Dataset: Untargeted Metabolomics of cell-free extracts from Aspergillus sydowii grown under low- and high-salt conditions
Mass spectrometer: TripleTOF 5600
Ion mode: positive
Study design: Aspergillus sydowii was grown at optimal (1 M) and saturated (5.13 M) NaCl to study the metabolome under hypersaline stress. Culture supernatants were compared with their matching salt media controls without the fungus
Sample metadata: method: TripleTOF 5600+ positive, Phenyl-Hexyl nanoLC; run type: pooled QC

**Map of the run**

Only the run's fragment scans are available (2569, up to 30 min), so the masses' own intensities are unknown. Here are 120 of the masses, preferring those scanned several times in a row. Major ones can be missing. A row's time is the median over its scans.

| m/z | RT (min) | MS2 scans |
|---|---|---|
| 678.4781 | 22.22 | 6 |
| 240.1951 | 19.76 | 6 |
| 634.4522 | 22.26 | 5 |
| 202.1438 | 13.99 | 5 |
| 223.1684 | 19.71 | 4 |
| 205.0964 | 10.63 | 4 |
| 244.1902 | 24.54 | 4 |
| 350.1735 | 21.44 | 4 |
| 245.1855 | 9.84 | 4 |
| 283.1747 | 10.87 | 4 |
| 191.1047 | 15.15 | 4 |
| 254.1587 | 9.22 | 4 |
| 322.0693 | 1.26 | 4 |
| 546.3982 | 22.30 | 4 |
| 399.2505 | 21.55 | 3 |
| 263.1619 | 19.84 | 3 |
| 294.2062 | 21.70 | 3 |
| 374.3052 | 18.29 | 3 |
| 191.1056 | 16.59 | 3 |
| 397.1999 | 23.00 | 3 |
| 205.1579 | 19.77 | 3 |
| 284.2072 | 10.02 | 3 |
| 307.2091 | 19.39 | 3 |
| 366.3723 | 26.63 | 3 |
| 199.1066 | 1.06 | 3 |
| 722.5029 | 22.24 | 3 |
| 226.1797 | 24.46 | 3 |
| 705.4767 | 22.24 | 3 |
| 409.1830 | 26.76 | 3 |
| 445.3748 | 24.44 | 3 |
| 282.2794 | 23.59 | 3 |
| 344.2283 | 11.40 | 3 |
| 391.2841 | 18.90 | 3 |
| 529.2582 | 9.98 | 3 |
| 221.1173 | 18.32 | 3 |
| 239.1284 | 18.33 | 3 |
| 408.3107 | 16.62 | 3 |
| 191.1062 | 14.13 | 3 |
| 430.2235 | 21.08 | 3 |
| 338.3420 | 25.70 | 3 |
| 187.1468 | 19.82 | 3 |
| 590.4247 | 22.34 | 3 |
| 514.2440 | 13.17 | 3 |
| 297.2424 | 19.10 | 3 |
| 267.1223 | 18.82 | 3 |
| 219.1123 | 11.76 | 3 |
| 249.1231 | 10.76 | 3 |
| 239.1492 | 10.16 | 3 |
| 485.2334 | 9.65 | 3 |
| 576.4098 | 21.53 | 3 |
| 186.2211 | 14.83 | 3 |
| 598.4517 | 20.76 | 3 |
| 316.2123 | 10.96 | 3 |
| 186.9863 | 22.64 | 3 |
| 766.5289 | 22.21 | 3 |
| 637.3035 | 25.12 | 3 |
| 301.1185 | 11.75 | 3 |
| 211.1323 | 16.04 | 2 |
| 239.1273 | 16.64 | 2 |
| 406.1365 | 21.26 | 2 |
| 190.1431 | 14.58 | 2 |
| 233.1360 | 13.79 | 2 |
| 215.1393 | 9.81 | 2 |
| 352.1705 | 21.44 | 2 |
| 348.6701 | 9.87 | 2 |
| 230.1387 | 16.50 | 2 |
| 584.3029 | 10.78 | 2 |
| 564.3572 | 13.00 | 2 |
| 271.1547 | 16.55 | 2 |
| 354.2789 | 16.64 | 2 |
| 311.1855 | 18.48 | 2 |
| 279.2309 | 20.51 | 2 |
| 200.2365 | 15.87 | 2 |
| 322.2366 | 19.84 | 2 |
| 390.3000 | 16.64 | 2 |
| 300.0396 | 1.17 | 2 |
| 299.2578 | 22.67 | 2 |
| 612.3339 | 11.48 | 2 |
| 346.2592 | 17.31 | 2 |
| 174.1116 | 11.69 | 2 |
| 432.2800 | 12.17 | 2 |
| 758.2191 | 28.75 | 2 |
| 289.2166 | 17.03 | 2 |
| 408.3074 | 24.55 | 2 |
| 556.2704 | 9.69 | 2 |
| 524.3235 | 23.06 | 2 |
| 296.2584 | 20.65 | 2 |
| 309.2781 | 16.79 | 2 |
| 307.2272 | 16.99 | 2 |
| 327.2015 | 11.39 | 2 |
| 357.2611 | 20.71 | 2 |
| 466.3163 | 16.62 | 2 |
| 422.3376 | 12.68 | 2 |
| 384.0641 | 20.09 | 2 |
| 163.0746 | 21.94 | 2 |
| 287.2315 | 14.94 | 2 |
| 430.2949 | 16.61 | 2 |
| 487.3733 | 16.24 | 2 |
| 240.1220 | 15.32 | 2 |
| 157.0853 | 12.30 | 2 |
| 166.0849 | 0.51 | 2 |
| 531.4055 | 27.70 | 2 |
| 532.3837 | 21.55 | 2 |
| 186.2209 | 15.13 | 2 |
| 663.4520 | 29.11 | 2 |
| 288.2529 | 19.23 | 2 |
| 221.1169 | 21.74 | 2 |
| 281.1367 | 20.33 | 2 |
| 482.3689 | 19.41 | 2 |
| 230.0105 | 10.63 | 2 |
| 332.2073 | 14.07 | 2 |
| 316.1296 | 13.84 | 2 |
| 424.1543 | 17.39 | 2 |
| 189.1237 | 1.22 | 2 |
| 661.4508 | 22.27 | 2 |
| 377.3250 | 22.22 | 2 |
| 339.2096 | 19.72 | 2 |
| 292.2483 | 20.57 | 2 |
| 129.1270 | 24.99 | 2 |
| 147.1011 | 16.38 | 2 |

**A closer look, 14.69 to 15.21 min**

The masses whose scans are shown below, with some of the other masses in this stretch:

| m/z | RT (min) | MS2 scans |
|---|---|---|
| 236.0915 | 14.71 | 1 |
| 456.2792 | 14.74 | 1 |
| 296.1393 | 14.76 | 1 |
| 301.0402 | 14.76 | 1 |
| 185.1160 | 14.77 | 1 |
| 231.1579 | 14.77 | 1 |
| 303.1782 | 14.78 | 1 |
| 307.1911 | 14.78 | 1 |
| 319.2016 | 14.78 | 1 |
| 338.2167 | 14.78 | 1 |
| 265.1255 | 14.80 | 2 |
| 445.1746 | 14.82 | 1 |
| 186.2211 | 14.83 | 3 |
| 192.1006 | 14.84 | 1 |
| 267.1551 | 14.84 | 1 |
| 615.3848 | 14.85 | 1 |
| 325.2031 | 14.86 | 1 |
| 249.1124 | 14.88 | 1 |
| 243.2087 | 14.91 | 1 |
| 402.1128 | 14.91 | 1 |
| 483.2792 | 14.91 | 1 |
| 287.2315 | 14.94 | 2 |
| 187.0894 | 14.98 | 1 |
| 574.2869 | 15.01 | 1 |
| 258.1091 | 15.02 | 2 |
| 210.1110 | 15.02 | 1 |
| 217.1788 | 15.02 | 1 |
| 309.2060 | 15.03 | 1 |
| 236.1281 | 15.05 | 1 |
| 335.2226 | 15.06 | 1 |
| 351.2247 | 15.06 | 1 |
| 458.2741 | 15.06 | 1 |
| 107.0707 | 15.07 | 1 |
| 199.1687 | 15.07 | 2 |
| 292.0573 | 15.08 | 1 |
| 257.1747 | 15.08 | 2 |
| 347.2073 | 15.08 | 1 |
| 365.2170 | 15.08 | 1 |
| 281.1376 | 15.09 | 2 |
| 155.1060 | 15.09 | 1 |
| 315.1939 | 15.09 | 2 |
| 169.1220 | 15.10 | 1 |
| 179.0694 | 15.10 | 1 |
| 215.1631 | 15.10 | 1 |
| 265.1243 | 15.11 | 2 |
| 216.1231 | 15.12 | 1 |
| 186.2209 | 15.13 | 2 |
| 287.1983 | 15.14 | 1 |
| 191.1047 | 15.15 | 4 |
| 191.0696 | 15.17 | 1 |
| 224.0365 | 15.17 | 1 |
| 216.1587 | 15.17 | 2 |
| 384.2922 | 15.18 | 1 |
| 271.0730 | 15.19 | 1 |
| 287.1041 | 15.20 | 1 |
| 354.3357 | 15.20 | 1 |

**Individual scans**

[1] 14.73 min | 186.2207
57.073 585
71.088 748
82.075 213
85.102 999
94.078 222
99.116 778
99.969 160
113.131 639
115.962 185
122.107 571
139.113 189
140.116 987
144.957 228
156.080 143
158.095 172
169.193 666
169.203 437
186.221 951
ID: Composition C12H28N+; not identified further.

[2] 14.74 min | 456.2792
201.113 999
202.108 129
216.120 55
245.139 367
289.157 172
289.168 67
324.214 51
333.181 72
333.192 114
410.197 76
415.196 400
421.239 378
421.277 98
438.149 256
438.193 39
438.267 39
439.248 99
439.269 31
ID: Ion C20H42NO10+, likely [M+NH4]+ of C20H38O10; structure open. A better scan would help confirm this.
Chance of each structure for C20H38O10 [M+NH4]+: O=C(O)CCCCCCC(=O)OCCOCCOCCOCCOCCOCCO (in silico), p=0.16; not listed, p=0.84
Fragment ions: 245.139 C12H21O5+; 202.108 C9H16NO4+; 201.113 C10H17O4+

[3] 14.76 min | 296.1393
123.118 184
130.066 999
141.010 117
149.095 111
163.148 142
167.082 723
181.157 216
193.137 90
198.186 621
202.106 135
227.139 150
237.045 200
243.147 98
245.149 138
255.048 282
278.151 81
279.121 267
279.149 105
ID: Low-mass fragments fit 130.066 C9H8N+, 123.118 C9H15+. Commonly read as 130.066 (indole methylene), though other structures fit.

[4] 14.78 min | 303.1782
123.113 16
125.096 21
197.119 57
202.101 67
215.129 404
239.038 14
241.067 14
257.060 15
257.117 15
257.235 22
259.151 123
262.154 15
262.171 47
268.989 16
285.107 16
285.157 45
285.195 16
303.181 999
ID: Tentatively Tributyrin (C4:0), CCCC(=O)OCC(COC(=O)CCC)OC(=O)CCC (C15H26O6, [M+H]+).
Chance of each structure for C15H26O6 [M+H]+: Tributyrin (C4:0), CCCC(=O)OCC(COC(=O)CCC)OC(=O)CCC, p=0.61; not listed, p=0.39
Fragment ions: 303.181 C15H27O6+ (precursor); 215.129 C11H19O4+ loss of C4H8O2; 197.119 C11H17O3+; 125.096 C8H13O+

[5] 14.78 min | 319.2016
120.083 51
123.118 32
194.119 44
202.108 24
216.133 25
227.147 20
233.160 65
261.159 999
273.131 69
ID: Tentative formulas, best first: C18H27N2O3+, score 0.37.

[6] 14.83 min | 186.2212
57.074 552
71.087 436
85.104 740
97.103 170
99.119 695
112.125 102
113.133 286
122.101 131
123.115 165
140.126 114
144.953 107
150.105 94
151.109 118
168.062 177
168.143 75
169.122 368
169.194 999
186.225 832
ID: Composition C12H28N+; not identified further.
Fragment ions: 169.194 C12H25+ loss of NH3; 113.133 C8H17+ loss of C4H11N; 99.119 C7H15+ loss of C5H13N; 97.103 C7H13+; 71.087 C5H11+

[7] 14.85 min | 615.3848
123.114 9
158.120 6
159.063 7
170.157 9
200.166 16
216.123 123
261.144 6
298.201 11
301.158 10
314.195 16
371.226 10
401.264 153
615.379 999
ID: Tentative formulas, best first: C31H55N2O10+, score 0.08.

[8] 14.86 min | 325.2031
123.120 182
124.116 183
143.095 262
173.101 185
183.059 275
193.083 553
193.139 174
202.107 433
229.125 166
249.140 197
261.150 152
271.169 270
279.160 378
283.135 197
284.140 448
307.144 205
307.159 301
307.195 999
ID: Mass differences fit H2O to 307.195.

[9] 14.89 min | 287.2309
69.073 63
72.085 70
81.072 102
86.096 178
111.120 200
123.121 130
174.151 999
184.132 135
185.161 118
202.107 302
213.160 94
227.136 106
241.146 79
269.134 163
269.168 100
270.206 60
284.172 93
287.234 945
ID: Ion C15H31N2O3+, likely [M+H]+ of C15H30N2O3; structure open. A better scan would help confirm this.
Fragment ions: 287.234 C15H31N2O3+ (precursor); 270.206 C15H28NO3+ loss of NH3; 213.160 C11H21N2O2+ loss of C4H10O; 184.132 C10H18NO2+; 174.151 C9H20NO2+; 86.096 C5H12N+

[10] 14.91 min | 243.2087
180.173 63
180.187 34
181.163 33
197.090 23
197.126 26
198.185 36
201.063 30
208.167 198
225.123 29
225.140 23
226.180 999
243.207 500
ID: Tentative formulas, best first: C13H27N2O2+, score 0.44.

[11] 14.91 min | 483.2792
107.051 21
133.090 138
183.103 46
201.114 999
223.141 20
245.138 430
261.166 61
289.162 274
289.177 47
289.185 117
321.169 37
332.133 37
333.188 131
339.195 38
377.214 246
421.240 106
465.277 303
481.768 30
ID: Ion formula probably C22H43O11+. This ion alone may not settle the call.
Fragment ions: 421.240 C20H37O9+ loss of C2H6O2; 377.214 C18H33O8+; 333.188 C16H29O7+; 261.166 C20H21+; 245.138 C12H21O5+; 201.114 C10H17O4+; 183.103 C10H15O3+

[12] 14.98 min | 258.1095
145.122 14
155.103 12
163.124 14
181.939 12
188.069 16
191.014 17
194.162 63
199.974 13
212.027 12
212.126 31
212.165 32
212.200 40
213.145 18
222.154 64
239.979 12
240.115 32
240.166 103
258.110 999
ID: Composition C13H17NNaO3+; not identified further. This ion alone may not settle the call.

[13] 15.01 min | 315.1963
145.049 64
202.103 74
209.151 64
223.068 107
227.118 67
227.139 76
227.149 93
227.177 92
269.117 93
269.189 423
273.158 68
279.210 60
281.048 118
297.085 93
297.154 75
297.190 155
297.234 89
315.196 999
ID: Ion formula probably C20H27O3+.

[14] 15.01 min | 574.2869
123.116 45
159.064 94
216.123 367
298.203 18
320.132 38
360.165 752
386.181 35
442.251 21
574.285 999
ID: Ion formula probably C27H44NO12+. A better scan would help confirm this.
Fragment ions: 574.285 C27H44NO12+ (precursor); 386.181 C18H28NO8+; 360.165 C16H26NO8+; 320.132 C13H22NO8+; 216.123 C10H18NO4+; 123.116 C9H15+

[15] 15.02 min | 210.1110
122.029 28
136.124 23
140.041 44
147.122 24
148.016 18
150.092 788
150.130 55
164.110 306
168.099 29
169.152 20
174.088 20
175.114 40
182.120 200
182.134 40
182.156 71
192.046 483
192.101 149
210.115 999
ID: Ion formula probably C11H16NO3+.
Fragment ions: 210.115 C11H16NO3+ (precursor); 192.101 C11H14NO2+ loss of H2O; 182.120 C10H16NO2+ loss of CO; 150.092 C9H12NO+ loss of C2H4O2

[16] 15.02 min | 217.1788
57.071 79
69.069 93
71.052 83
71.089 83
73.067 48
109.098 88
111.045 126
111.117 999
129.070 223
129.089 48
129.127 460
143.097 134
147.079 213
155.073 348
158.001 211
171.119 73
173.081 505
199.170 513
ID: Ion C12H25O3+, likely [M+H]+ of C12H24O3; structure open.
Chance of each structure for C12H24O3 [M+H]+: CC(C)C(=O)OCC(C)(C)C(O)C(C)C, p=0.20; 3-hydroxy-2,4,4-trimethylpentyl 2-methylpropanoate, CC(C)C(=O)OCC(C)C(O)C(C)(C)C, p=0.03; Propanoic acid, 2-methyl-, 2-ethyl-3-hydroxyhexyl ester, CCCC(O)C(CC)COC(=O)C(C)C, p=0.03; not listed, p=0.74
Fragment ions: 199.170 C12H23O2+ loss of H2O; 129.127 C8H17O+ loss of C4H8O2; 111.117 C8H15+; 69.069 C5H9+; 57.071 C4H9+

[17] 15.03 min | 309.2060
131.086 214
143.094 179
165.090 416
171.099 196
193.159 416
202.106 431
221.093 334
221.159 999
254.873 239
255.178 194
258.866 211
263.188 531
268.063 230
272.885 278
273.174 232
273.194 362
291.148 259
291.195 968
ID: Mass differences fit H2O to 291.195. Low-mass fragments fit 131.086 C10H11+.

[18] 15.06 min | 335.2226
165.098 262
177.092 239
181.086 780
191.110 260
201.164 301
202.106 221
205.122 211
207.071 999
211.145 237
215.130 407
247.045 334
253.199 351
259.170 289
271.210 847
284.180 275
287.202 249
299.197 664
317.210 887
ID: Ion formula probably C20H31O4+.

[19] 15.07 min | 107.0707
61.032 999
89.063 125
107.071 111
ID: Ion C4H11O3+, likely [M+H]+ of C4H10O3; structure open. Much of the strong signal is not assigned to this ion.

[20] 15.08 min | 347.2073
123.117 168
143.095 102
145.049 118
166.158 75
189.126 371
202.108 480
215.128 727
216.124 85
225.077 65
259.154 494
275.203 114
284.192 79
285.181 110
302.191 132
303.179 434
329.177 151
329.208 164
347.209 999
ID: Ion formula probably C17H31O7+. This ion alone may not settle the call.
Fragment ions: 347.209 C17H31O7+ (precursor); 303.179 C15H27O6+ loss of C2H4O; 259.154 C13H23O5+ loss of C4H8O2; 215.128 C11H19O4+; 189.126 C13H17O+; 145.049 C6H9O4+; 123.117 C9H15+

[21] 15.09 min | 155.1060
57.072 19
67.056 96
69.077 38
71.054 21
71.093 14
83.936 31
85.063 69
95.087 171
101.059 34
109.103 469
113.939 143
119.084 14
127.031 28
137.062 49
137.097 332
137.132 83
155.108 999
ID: Composition C9H15O2+; not identified further. A better scan would help confirm this.

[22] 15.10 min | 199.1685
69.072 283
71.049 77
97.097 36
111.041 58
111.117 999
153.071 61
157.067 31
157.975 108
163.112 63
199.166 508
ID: Ion C12H23O2+, likely [M+H]+ of C12H22O2; structure open. A better scan would help confirm this.
Chance of each structure: 1-Octen-3-yl butyrate, C=CC(CCCCC)OC(=O)CCC as [M+H]+, p=0.11; CC(C)C(=O)OCC(C)(C)C(O)C(C)C as [M+H-H2O]+, p=0.03; not listed, p=0.86
Fragment ions: 111.117 C8H15+ loss of C4H8O2; 71.049 C4H7O+

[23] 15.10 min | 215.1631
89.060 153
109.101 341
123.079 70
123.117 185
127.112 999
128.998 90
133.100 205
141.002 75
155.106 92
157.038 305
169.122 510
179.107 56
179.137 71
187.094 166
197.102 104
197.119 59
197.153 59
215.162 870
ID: Ion C12H23O3+, likely [M+H]+ of C12H22O3; structure open.
Chance of each structure for C12H22O3 [M+H]+: ethyl 3-oxodecanoate, CCCCCCCC(=O)CC(=O)OCC, p=0.20; (3-methyloxiran-2-yl)methyl octanoate, CCCCCCCC(=O)OCC1OC1C, p=0.05; 1-(4,5-dimethyloxolan-2-yl)ethyl 2-methylpropanoate, CC(C)C(=O)OC(C)C1CC(C)C(C)O1, p=0.04; not listed, p=0.71
Fragment ions: 197.153 C12H21O2+ loss of H2O; 169.122 C10H17O2+ loss of C2H6O; 155.106 C9H15O2+ loss of C3H8O; 133.100 C10H13+; 127.112 C8H15O+ loss of C4H8O2; 123.117 C9H15+ loss of C3H8O3; 109.101 C8H13+

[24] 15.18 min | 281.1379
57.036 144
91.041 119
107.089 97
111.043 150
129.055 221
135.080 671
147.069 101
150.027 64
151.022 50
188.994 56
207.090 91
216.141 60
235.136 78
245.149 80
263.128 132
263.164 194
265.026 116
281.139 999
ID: Composition C15H21O5+; not identified further.
Fragment ions: 281.139 C15H21O5+ (precursor); 263.128 C15H19O4+ loss of H2O; 135.080 C9H11O+; 129.055 C6H9O3+; 111.043 C6H7O2+

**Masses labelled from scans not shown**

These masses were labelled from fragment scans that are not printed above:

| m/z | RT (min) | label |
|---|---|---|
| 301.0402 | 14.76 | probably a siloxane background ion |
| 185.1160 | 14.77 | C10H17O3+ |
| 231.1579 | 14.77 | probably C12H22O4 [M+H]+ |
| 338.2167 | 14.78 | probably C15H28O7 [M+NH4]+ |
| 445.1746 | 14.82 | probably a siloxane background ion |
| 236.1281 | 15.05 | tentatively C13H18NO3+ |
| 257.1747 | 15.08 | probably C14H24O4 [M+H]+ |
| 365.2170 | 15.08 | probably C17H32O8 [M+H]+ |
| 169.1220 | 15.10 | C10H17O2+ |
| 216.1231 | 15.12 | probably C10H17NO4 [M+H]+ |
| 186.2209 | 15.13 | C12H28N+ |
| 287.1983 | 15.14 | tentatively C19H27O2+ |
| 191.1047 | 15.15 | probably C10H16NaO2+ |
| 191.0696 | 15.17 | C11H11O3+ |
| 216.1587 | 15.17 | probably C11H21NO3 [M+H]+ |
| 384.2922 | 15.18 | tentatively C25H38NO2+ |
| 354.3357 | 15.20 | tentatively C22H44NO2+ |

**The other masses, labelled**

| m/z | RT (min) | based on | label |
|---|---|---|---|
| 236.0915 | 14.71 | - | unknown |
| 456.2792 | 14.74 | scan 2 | probably C20H38O10 [M+NH4]+ |
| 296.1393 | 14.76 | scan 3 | unknown |
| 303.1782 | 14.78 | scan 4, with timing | tentatively Tributyrin (C4:0), C15H26O6 [M+H]+, though it may just be [M+H-H2O]+ of the molecule that gives 338.2167 (C15H28O7) |
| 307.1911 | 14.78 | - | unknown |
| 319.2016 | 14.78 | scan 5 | unknown |
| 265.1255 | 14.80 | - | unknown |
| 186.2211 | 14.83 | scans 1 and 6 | probably C12H28N+ |
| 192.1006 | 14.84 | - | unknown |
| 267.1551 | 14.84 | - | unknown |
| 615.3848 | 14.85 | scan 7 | unknown |
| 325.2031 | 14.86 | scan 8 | unknown |
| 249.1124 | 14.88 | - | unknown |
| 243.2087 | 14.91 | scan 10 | unknown |
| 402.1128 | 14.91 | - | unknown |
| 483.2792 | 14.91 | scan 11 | tentatively C22H43O11+ |
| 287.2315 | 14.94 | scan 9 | probably C15H30N2O3 [M+H]+ |
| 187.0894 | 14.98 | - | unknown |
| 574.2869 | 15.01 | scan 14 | tentatively C27H44NO12+ |
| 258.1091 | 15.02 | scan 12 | probably C13H17NNaO3+ |
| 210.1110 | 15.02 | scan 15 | tentatively C11H16NO3+ |
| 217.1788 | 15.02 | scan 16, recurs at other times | probably C12H24O3 [M+H]+ (perhaps background, or a peak's tail) |
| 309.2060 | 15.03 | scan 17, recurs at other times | unknown (perhaps background, or a peak's tail) |
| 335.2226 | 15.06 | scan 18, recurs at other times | tentatively C20H31O4+ (perhaps background, or a peak's tail) |
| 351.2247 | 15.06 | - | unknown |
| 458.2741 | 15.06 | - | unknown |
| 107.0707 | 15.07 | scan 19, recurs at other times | probably C4H10O3 [M+H]+ (the spectrum may be mixed) (perhaps background, or a peak's tail) |
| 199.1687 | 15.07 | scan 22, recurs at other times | probably C12H22O2 [M+H]+ (perhaps background, or a peak's tail) |
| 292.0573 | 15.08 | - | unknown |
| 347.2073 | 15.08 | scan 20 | tentatively C17H31O7+ |
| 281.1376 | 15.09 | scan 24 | C15H21O5+ |
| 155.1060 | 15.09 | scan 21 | probably C9H15O2+ |
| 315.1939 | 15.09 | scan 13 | tentatively C20H27O3+ |
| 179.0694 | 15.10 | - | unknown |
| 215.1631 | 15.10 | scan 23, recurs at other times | probably C12H22O3 [M+H]+ (perhaps background, or a peak's tail) |
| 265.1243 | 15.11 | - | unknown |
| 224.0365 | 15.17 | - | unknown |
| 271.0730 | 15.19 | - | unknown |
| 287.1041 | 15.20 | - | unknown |